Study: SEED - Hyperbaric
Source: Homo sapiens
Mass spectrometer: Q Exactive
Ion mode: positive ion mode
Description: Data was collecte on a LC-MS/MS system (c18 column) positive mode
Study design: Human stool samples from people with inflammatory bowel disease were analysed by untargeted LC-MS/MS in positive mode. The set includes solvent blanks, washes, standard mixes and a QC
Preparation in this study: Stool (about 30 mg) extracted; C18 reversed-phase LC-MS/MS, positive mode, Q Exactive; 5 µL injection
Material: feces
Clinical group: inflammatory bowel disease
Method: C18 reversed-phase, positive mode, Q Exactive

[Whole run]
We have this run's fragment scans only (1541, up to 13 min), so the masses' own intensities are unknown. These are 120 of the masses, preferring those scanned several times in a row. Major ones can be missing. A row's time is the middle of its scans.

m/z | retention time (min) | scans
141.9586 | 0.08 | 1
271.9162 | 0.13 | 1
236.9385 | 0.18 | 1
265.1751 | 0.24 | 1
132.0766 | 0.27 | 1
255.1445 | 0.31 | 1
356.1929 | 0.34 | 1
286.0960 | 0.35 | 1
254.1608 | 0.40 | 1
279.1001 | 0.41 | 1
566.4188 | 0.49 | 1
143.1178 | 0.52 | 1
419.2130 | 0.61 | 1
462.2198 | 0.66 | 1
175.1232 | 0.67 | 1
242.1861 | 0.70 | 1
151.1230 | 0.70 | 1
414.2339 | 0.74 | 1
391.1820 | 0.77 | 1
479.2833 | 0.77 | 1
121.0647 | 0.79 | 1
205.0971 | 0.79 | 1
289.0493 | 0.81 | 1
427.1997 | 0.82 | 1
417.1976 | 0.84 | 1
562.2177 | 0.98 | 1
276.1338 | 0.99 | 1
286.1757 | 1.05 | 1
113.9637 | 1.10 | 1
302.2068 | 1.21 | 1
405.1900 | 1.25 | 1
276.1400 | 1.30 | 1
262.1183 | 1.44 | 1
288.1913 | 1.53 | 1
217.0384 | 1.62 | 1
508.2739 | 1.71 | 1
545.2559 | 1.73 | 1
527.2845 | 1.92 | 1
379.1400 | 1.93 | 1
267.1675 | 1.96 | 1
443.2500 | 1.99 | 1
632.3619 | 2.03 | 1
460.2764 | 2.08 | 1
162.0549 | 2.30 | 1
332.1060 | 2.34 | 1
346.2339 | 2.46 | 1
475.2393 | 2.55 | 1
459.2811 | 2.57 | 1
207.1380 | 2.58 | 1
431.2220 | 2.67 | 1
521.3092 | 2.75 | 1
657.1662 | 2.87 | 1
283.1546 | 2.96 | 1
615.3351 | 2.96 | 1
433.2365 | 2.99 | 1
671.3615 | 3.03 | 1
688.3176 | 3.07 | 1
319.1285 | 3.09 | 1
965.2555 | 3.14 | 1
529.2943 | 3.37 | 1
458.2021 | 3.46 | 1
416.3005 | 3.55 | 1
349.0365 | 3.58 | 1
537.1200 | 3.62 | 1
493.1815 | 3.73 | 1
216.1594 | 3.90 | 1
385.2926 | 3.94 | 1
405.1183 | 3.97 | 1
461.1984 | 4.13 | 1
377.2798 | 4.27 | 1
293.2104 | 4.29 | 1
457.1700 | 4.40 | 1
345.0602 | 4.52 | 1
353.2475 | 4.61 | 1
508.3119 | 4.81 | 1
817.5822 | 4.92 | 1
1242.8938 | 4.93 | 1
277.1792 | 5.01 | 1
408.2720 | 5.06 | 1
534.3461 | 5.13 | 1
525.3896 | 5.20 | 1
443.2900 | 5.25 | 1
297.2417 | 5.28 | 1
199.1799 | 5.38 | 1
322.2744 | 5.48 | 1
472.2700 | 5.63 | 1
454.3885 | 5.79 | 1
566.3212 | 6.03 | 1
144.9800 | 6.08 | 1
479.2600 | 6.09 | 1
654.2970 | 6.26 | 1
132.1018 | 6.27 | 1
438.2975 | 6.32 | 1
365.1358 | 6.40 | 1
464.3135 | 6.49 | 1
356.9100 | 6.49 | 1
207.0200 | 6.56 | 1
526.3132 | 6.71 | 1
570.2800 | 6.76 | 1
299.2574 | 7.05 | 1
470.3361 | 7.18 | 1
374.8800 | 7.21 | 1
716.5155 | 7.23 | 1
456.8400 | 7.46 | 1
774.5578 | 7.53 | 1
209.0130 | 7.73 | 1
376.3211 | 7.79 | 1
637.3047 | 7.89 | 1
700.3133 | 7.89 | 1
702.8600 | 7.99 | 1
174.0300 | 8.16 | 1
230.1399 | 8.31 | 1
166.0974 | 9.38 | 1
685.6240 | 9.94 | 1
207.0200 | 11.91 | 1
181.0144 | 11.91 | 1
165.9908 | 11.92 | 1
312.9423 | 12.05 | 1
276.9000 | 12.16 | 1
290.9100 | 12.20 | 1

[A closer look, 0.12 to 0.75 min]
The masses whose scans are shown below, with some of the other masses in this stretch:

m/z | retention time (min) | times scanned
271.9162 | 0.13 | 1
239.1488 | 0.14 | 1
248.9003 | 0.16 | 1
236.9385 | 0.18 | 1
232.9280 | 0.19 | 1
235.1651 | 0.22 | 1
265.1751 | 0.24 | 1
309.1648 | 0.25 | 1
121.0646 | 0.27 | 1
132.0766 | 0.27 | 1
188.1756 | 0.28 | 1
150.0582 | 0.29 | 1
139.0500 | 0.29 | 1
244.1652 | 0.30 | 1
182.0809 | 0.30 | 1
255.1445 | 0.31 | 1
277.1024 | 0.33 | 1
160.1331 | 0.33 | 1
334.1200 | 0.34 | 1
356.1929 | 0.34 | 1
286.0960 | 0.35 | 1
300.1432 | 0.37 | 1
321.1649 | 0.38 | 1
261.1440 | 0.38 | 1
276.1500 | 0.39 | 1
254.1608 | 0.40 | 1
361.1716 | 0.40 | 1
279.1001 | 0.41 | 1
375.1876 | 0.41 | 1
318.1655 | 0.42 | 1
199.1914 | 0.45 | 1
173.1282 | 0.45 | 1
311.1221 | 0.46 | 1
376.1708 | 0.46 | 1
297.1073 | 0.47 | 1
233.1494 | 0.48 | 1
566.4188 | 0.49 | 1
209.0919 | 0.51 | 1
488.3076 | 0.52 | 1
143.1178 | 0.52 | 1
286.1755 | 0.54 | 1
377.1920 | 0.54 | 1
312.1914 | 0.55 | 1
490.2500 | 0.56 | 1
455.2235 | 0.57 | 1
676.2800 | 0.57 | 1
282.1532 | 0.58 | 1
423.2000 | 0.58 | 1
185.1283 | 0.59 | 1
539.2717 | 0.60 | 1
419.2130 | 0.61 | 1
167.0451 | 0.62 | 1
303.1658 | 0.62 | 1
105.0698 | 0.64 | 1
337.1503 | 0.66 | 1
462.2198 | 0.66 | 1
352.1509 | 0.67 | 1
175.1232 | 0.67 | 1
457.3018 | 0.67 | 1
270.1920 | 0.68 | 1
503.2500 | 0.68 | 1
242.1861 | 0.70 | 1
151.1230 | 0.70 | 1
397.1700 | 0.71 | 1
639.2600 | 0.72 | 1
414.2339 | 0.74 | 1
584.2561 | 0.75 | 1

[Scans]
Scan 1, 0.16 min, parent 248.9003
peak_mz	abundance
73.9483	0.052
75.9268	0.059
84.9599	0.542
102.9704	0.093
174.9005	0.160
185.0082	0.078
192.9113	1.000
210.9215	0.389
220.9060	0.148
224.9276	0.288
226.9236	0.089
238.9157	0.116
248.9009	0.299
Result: Reads as inorganic or metal-containing ion. (p = 0.80)

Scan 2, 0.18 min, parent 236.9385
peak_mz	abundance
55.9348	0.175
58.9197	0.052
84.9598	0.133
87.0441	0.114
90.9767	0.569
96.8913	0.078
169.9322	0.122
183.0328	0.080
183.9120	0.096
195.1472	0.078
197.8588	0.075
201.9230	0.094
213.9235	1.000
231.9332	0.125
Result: Reads as inorganic or metal-containing ion. (p = 0.80)

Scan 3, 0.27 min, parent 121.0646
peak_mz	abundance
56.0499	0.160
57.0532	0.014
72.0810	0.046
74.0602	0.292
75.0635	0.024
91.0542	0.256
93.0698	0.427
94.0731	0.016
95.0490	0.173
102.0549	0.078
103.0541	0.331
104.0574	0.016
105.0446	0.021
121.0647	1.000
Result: The ion is C8H9O+. This scan alone may not settle the call. (p = 0.98).
Peak assignments:
121.0647 precursor
103.0541 C8H7+
95.0490 C6H7O+
93.0698 C7H9+
91.0542 C7H7+

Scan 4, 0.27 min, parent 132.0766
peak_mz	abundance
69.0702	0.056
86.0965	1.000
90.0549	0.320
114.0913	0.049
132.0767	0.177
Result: The ion is C4H10N3O2+. Much of the strong signal is not assigned to this ion.

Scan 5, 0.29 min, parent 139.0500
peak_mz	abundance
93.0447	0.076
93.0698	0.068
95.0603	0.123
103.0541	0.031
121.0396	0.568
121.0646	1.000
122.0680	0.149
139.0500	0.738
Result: The ion is C6H7N2O2+. This scan alone may not settle the call.

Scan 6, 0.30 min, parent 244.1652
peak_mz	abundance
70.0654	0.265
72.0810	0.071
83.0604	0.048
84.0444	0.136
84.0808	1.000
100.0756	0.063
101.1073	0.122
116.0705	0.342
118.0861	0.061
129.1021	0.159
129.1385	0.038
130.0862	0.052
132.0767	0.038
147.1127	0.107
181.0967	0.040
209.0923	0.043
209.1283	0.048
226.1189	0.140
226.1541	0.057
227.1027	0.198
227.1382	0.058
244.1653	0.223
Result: [M+H]+ of C11H21N3O3; a weak lead is Lysylproline, NCCCCC(N)C(=O)N1CCCC1C(=O)O or something close to it. (p = 0.66). Class: Carboxylic acids and derivatives.
Peak assignments:
244.1653 precursor
227.1382 C11H19N2O3+
226.1541 C11H20N3O2+
209.1283 C11H17N2O2+
147.1127 C6H15N2O2+
130.0862 C6H12NO2+
129.1021 C6H13N2O+
118.0861 C5H12NO2+
116.0705 C5H10NO2+
101.1073 C5H13N2+
100.0756 C5H10NO+
84.0808 C5H10N+
84.0444 C4H6NO+
83.0604 C4H7N2+
72.0810 C4H10N+
70.0654 C4H8N+

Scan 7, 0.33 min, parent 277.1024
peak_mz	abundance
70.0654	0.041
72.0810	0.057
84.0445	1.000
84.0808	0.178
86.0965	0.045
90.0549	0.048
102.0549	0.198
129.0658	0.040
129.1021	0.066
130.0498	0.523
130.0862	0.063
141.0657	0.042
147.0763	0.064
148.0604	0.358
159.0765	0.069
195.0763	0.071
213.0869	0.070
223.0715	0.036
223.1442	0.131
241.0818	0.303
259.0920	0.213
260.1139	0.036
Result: [M+H]+ of C10H16N2O7; a weak lead is Glu-glu, NC(CCC(=O)O)C(=O)NC(CCC(=O)O)C(=O)O or something close to it. (p = 0.62). Class: Carboxylic acids and derivatives.
Peak assignments:
259.0920 C10H15N2O6+
241.0818 C10H13N2O5+
213.0869 C9H13N2O4+
195.0763 C9H11N2O3+
159.0765 C6H11N2O3+
148.0604 C5H10NO4+
147.0763 C5H11N2O3+
141.0657 C6H9N2O2+
130.0862 C6H12NO2+
130.0498 C5H8NO3+
129.1021 C6H13N2O+
129.0658 C5H9N2O2+
102.0549 C4H8NO2+
90.0549 C3H8NO2+
86.0965 C5H12N+
84.0808 C5H10N+
84.0445 C4H6NO+
72.0810 C4H10N+
70.0654 C4H8N+

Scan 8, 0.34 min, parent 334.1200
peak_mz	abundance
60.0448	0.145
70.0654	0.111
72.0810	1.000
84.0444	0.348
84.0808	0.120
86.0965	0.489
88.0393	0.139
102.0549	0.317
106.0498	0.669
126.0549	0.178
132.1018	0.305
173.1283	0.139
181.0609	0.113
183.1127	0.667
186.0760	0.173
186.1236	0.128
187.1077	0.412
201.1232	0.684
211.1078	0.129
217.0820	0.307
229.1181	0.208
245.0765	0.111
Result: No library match. No confident formula. Small ions: 132.1018 C6H14NO2+, 126.0549 C6H8NO2+, 106.0498 C3H8NO3+, 102.0549 C4H8NO2+, 88.0393 C3H6NO2+, 86.0965 C5H12N+, 84.0808 C5H10N+, 84.0444 C4H6NO+, 72.0810 C4H10N+, 70.0654 C4H8N+, 60.0448 C2H6NO+.

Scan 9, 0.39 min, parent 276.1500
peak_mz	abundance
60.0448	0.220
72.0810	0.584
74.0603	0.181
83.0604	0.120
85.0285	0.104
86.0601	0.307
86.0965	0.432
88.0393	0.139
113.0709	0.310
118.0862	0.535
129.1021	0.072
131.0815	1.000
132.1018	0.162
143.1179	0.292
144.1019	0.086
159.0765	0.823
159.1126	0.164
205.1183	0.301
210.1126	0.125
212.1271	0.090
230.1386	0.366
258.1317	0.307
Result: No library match. No confident formula. Small ions: 159.1126 C7H15N2O2+, 143.1179 C7H15N2O+, 131.0815 C5H11N2O2+, 129.1021 C6H13N2O+, 113.0709 C5H9N2O+, 86.0965 C5H12N+, 83.0604 C4H7N2+, 74.0603 C3H8NO+, 72.0810 C4H10N+, 60.0448 C2H6NO+.

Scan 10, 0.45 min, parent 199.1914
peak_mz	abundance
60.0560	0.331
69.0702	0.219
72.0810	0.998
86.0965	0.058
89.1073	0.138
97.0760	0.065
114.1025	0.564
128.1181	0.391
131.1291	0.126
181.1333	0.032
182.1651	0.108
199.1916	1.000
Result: [M+H]+ of C10H22N4; best candidate, uncertain: 1-(4-aminobutyl)-2-(3-methylbut-2-enyl)guanidine, CC(C)=CCNC(=N)NCCCCN. (p = 0.54). Class: Organonitrogen compounds.
Peak assignments:
199.1916 precursor
182.1651 C10H20N3+
131.1291 C5H15N4+
128.1181 C6H14N3+
114.1025 C5H12N3+
97.0760 C5H9N2+
89.1073 C4H13N2+
86.0965 C5H12N+
72.0810 C4H10N+
69.0702 C5H9+
Candidates for C10H22N4 [M+H]+, with the chance of each:
0.54 1-(4-aminobutyl)-2-(3-methylbut-2-enyl)guanidine, CC(C)=CCNC(=N)NCCCCN
0.04 C=CC(C)(C)NC(=N)NCCCCN (in silico)
0.42 none of these

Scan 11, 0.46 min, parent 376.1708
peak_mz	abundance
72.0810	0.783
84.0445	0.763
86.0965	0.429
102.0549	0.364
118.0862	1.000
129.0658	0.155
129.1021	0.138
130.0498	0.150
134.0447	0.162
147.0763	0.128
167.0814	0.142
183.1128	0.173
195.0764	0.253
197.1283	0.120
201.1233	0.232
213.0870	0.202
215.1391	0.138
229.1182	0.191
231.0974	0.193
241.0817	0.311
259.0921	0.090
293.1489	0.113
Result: [M+H]+ of C15H25N3O8; a weak lead is Glu-Glu-Val, CC(C)C(NC(=O)C(CCC(=O)O)NC(=O)C(N)CCC(=O)O)C(=O)O or something close to it. (p = 0.56). Class: Polypeptides.
Peak assignments:
259.0921 C10H15N2O6+
241.0817 C10H13N2O5+
231.0974 C9H15N2O5+
229.1182 C10H17N2O4+
215.1391 C10H19N2O3+
213.0870 C9H13N2O4+
201.1233 C9H17N2O3+
197.1283 C10H17N2O2+
195.0764 C9H11N2O3+
183.1128 C9H15N2O2+
167.0814 C8H11N2O2+
147.0763 C5H11N2O3+
134.0447 C4H8NO4+
130.0498 C5H8NO3+
129.1021 C6H13N2O+
129.0658 C5H9N2O2+
118.0862 C5H12NO2+
102.0549 C4H8NO2+
86.0965 C5H12N+
84.0445 C4H6NO+
72.0810 C4H10N+

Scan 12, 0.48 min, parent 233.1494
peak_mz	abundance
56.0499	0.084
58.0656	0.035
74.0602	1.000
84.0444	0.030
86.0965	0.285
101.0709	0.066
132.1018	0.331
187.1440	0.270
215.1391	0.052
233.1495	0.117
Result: Ion C10H21N2O4+, likely [M+H]+ of C10H20N2O4; structure open. (p = 0.99). Class: Carboxylic acids and derivatives.
Peak assignments:
233.1495 precursor
215.1391 C10H19N2O3+
187.1440 C9H19N2O2+
132.1018 C6H14NO2+
101.0709 C4H9N2O+
86.0965 C5H12N+
74.0602 C3H8NO+
56.0499 C3H6N+

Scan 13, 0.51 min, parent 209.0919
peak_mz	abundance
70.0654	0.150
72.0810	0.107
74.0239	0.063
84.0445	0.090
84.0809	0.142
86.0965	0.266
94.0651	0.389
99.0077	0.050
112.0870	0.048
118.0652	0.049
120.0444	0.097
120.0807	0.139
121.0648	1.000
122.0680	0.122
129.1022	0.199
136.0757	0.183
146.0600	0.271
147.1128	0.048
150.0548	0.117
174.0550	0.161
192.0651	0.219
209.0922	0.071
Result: Likely Kynurenine, Nc1ccccc1C(=O)CC(N)C(=O)O (C10H12N2O3, [M+H]+). (p = 0.84).
Peak assignments:
209.0922 precursor
192.0651 C10H10NO3+
174.0550 C10H8NO2+
150.0548 C8H8NO2+
146.0600 C9H8NO+
136.0757 C8H10NO+ from *CC(=O)c1ccccc1N
121.0648 C8H9O+
120.0807 C8H10N+
120.0444 C7H6NO+ from *C(=O)c1ccccc1N
118.0652 C8H8N+
99.0077 C4H3O3+
94.0651 C6H8N+ from *c1ccccc1N
84.0809 C5H10N+
84.0445 C4H6NO+
74.0239 C2H4NO2+
72.0810 C4H10N+
70.0654 C4H8N+
Candidates for C10H12N2O3 [M+H]+, with the chance of each:
0.84 Kynurenine, Nc1ccccc1C(=O)CC(N)C(=O)O
0.16 none of these

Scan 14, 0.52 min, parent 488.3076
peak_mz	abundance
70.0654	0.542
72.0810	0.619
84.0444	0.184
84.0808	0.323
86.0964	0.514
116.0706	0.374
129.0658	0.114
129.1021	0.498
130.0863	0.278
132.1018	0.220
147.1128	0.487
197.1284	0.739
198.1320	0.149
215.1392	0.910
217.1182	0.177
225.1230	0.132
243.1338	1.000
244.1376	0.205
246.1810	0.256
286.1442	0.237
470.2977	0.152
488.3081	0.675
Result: Ion C22H42N5O7+, likely [M+H]+ of C22H41N5O7; structure open. (p = 0.74).
Peak assignments:
488.3081 precursor
470.2977 C22H40N5O6+
246.1810 C11H24N3O3+
243.1338 C11H19N2O4+
225.1230 C11H17N2O3+
217.1182 C9H17N2O4+
215.1392 C10H19N2O3+
197.1284 C10H17N2O2+
147.1128 C6H15N2O2+
132.1018 C6H14NO2+
130.0863 C6H12NO2+
129.1021 C6H13N2O+
129.0658 C5H9N2O2+
116.0706 C5H10NO2+
86.0964 C5H12N+
84.0808 C5H10N+
84.0444 C4H6NO+
72.0810 C4H10N+
70.0654 C4H8N+

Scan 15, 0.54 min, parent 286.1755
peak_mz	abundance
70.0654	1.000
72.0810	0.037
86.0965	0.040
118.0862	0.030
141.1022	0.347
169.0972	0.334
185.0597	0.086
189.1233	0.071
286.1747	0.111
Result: [M+H]+ of C13H23N3O4; a weak lead is Ala-Pro-Val, CC(N)C(=O)N1CCCC1C(=O)NC(C(=O)O)C(C)C or something close to it. (p = 0.63).
Peak assignments:
286.1747 precursor
189.1233 C8H17N2O3+
169.0972 C8H13N2O2+
141.1022 C7H13N2O+
70.0654 C4H8N+

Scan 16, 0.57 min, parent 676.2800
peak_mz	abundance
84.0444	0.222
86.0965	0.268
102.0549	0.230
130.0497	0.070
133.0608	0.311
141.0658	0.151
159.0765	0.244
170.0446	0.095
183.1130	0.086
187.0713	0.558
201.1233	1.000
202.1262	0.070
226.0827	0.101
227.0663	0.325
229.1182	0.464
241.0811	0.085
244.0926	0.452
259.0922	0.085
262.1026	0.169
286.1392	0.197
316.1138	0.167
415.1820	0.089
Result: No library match. No confident formula. Small ions: 159.0765 C6H11N2O3+, 141.0658 C6H9N2O2+, 130.0497 C5H8NO3+, 102.0549 C4H8NO2+, 86.0965 C5H12N+, 84.0444 C4H6NO+.

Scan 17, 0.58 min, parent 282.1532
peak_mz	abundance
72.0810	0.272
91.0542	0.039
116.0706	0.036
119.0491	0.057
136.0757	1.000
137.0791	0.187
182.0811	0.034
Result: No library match. No confident formula. Small ions: 136.0757 C8H10NO+, 72.0810 C4H10N+.

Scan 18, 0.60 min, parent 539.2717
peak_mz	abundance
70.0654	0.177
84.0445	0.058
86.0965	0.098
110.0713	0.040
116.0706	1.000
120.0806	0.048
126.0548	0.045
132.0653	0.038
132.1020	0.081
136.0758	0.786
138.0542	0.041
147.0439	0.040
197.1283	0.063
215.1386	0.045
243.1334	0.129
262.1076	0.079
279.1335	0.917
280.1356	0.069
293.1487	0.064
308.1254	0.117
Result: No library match. No confident formula. Small ions: 136.0758 C8H10NO+, 132.1020 C6H14NO2+, 116.0706 C5H10NO2+, 86.0965 C5H12N+, 84.0445 C4H6NO+, 70.0654 C4H8N+.

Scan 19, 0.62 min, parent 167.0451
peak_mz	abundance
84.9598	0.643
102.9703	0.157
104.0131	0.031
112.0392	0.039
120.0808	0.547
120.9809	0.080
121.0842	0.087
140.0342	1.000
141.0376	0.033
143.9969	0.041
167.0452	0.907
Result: Likely calcium adduct ion: CaCH11N4O3+. (p = 0.51)

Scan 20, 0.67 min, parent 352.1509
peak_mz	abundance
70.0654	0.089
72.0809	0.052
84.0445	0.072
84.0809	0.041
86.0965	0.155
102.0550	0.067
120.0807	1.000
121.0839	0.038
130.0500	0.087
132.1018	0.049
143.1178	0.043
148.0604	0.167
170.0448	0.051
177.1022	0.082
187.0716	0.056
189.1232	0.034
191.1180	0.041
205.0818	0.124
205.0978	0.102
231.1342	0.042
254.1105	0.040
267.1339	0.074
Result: Likely Phe-Gly-Glu, NC(Cc1ccccc1)C(=O)NCC(=O)NC(CCC(=O)O)C(=O)O or a close isomer (C16H21N3O6, [M+H]+). (p = 0.72). Class: Polypeptides.
Peak assignments:
267.1339 C13H19N2O4+
231.1342 C10H19N2O4+
205.0978 C11H13N2O2+
205.0818 C7H13N2O5+
191.1180 C11H15N2O+
187.0716 C7H11N2O4+
177.1022 C10H13N2O+
170.0448 C7H8NO4+
148.0604 C5H10NO4+
143.1178 C7H15N2O+
132.1018 C6H14NO2+
130.0500 C5H8NO3+
120.0807 C8H10N+
102.0550 C4H8NO2+
86.0965 C5H12N+
84.0809 C5H10N+
84.0445 C4H6NO+
72.0809 C4H10N+
70.0654 C4H8N+

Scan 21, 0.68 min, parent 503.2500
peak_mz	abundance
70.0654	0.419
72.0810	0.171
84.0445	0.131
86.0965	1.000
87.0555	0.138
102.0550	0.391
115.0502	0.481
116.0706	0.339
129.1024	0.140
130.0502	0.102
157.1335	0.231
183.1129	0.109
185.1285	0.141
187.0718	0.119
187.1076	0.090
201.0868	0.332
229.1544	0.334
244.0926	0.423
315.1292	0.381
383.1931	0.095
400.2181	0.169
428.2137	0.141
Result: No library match. Candidate ion formulas, none certain: C25H35N4O7+, score 0.21. Small ions: 157.1335 C8H17N2O+, 130.0502 C5H8NO3+, 129.1024 C6H13N2O+, 116.0706 C5H10NO2+, 115.0502 C4H7N2O2+, 102.0550 C4H8NO2+, 87.0555 C3H7N2O+, 86.0965 C5H12N+, 84.0445 C4H6NO+, 72.0810 C4H10N+, 70.0654 C4H8N+.

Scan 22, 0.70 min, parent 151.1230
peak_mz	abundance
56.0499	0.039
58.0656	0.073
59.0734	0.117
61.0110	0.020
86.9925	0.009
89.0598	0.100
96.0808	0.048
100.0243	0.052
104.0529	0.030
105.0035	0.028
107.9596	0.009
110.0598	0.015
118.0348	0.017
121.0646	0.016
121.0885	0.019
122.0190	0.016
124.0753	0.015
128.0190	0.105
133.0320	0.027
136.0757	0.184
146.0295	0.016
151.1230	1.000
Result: Best ion formula, uncertain: C9H15N2+.

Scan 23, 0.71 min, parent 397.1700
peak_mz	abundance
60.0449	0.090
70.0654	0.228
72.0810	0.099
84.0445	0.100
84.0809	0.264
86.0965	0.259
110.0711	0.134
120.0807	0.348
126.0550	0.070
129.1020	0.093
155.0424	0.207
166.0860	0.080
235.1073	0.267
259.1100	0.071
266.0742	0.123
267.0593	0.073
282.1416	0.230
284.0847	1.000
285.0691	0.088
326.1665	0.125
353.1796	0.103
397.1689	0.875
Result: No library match. No confident formula. Neutral losses: CO2 to 353.1796. Small ions: 129.1020 C6H13N2O+, 126.0550 C6H8NO2+, 120.0807 C8H10N+, 110.0711 C5H8N3+, 86.0965 C5H12N+, 84.0809 C5H10N+, 84.0445 C4H6NO+, 72.0810 C4H10N+, 70.0654 C4H8N+, 60.0449 C2H6NO+.

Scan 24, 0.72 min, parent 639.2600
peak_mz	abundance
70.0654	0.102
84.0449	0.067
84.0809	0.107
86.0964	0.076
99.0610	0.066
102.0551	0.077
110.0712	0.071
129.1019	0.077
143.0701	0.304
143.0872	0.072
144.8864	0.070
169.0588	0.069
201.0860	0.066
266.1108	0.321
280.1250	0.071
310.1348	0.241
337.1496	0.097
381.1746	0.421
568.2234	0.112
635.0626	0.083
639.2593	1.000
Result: Ion C25H40N6NaO12+, likely [M+Na]+ of C25H40N6O12; structure open. (p = 0.89). Class: Polypeptides. This ion alone may not settle the call.
Peak assignments:
639.2593 precursor
280.1250 C8H18N5O6+
266.1108 C10H17N3NaO4+
201.0860 C7H10N6Na+
169.0588 C5H10N2NaO3+
143.0701 C7H11O3+
129.1019 C6H13N2O+
110.0712 C5H8N3+
102.0551 C4H8NO2+
86.0964 C5H12N+
84.0809 C5H10N+
84.0449 C4H6NO+
70.0654 C4H8N+

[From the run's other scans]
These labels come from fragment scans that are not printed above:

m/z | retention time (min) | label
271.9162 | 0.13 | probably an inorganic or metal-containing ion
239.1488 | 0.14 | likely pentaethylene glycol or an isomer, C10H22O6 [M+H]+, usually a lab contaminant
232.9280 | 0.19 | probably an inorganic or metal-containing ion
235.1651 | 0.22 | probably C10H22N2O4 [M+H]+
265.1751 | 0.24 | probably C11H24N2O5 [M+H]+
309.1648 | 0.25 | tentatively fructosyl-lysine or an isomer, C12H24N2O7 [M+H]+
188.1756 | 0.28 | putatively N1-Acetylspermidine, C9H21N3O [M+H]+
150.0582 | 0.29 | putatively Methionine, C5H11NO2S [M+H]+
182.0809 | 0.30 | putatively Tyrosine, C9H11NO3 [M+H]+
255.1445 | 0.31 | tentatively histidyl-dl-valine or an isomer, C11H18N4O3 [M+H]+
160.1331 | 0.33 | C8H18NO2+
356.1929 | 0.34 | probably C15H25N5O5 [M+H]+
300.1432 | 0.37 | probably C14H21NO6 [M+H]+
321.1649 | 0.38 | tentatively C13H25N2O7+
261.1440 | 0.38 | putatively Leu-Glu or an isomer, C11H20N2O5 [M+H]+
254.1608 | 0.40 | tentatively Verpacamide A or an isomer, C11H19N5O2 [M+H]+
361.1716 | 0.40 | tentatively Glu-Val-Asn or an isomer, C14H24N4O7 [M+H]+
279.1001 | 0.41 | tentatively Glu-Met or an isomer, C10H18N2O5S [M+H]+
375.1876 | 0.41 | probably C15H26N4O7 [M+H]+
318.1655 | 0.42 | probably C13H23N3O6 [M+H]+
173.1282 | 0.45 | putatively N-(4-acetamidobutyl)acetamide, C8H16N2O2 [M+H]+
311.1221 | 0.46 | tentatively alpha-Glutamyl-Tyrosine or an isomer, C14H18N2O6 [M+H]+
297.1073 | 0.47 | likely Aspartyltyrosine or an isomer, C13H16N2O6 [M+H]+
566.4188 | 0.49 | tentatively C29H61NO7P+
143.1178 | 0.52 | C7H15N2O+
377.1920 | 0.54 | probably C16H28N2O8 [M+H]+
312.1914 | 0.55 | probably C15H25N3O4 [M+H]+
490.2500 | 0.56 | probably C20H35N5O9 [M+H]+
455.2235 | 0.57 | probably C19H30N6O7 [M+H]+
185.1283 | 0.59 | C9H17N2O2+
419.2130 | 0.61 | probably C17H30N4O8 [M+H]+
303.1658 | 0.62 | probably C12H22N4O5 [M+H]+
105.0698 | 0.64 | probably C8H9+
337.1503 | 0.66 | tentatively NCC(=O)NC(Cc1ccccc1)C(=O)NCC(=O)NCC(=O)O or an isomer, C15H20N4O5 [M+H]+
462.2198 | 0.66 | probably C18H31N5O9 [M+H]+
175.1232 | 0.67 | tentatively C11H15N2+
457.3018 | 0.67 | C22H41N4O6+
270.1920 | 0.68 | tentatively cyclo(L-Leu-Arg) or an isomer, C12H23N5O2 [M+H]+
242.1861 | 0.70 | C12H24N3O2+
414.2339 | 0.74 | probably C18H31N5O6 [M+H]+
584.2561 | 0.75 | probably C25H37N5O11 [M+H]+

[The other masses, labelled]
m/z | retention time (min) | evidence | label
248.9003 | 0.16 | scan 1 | probably an inorganic or metal-containing ion
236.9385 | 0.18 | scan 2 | probably an inorganic or metal-containing ion
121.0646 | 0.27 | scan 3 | probably C8H9O+
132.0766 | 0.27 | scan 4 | probably C4H10N3O2+ (the spectrum may be mixed)
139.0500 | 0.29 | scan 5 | probably C6H7N2O2+
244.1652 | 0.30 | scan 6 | tentatively Lysylproline or an isomer, C11H21N3O3 [M+H]+
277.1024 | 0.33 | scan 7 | tentatively Glu-glu or an isomer, C10H16N2O7 [M+H]+
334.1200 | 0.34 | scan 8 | unknown
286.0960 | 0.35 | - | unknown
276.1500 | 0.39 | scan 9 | unknown
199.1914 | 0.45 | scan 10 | tentatively 1-(4-aminobutyl)-2-(3-methylbut-2-enyl)guanidine, C10H22N4 [M+H]+
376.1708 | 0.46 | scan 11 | tentatively Glu-Glu-Val or an isomer, C15H25N3O8 [M+H]+
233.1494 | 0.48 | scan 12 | probably C10H20N2O4 [M+H]+
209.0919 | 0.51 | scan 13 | likely Kynurenine, C10H12N2O3 [M+H]+
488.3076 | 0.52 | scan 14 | probably C22H41N5O7 [M+H]+
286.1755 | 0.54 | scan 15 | tentatively Ala-Pro-Val or an isomer, C13H23N3O4 [M+H]+
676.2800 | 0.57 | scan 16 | unknown
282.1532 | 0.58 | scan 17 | unknown
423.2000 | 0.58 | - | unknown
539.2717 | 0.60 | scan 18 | unknown
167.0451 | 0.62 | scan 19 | probably a calcium adduct ion
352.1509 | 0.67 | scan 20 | likely Phe-Gly-Glu or an isomer, C16H21N3O6 [M+H]+
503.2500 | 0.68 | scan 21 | unknown
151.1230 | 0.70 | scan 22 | tentatively C9H15N2+
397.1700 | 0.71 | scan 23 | unknown
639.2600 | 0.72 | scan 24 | probably C25H40N6O12 [M+Na]+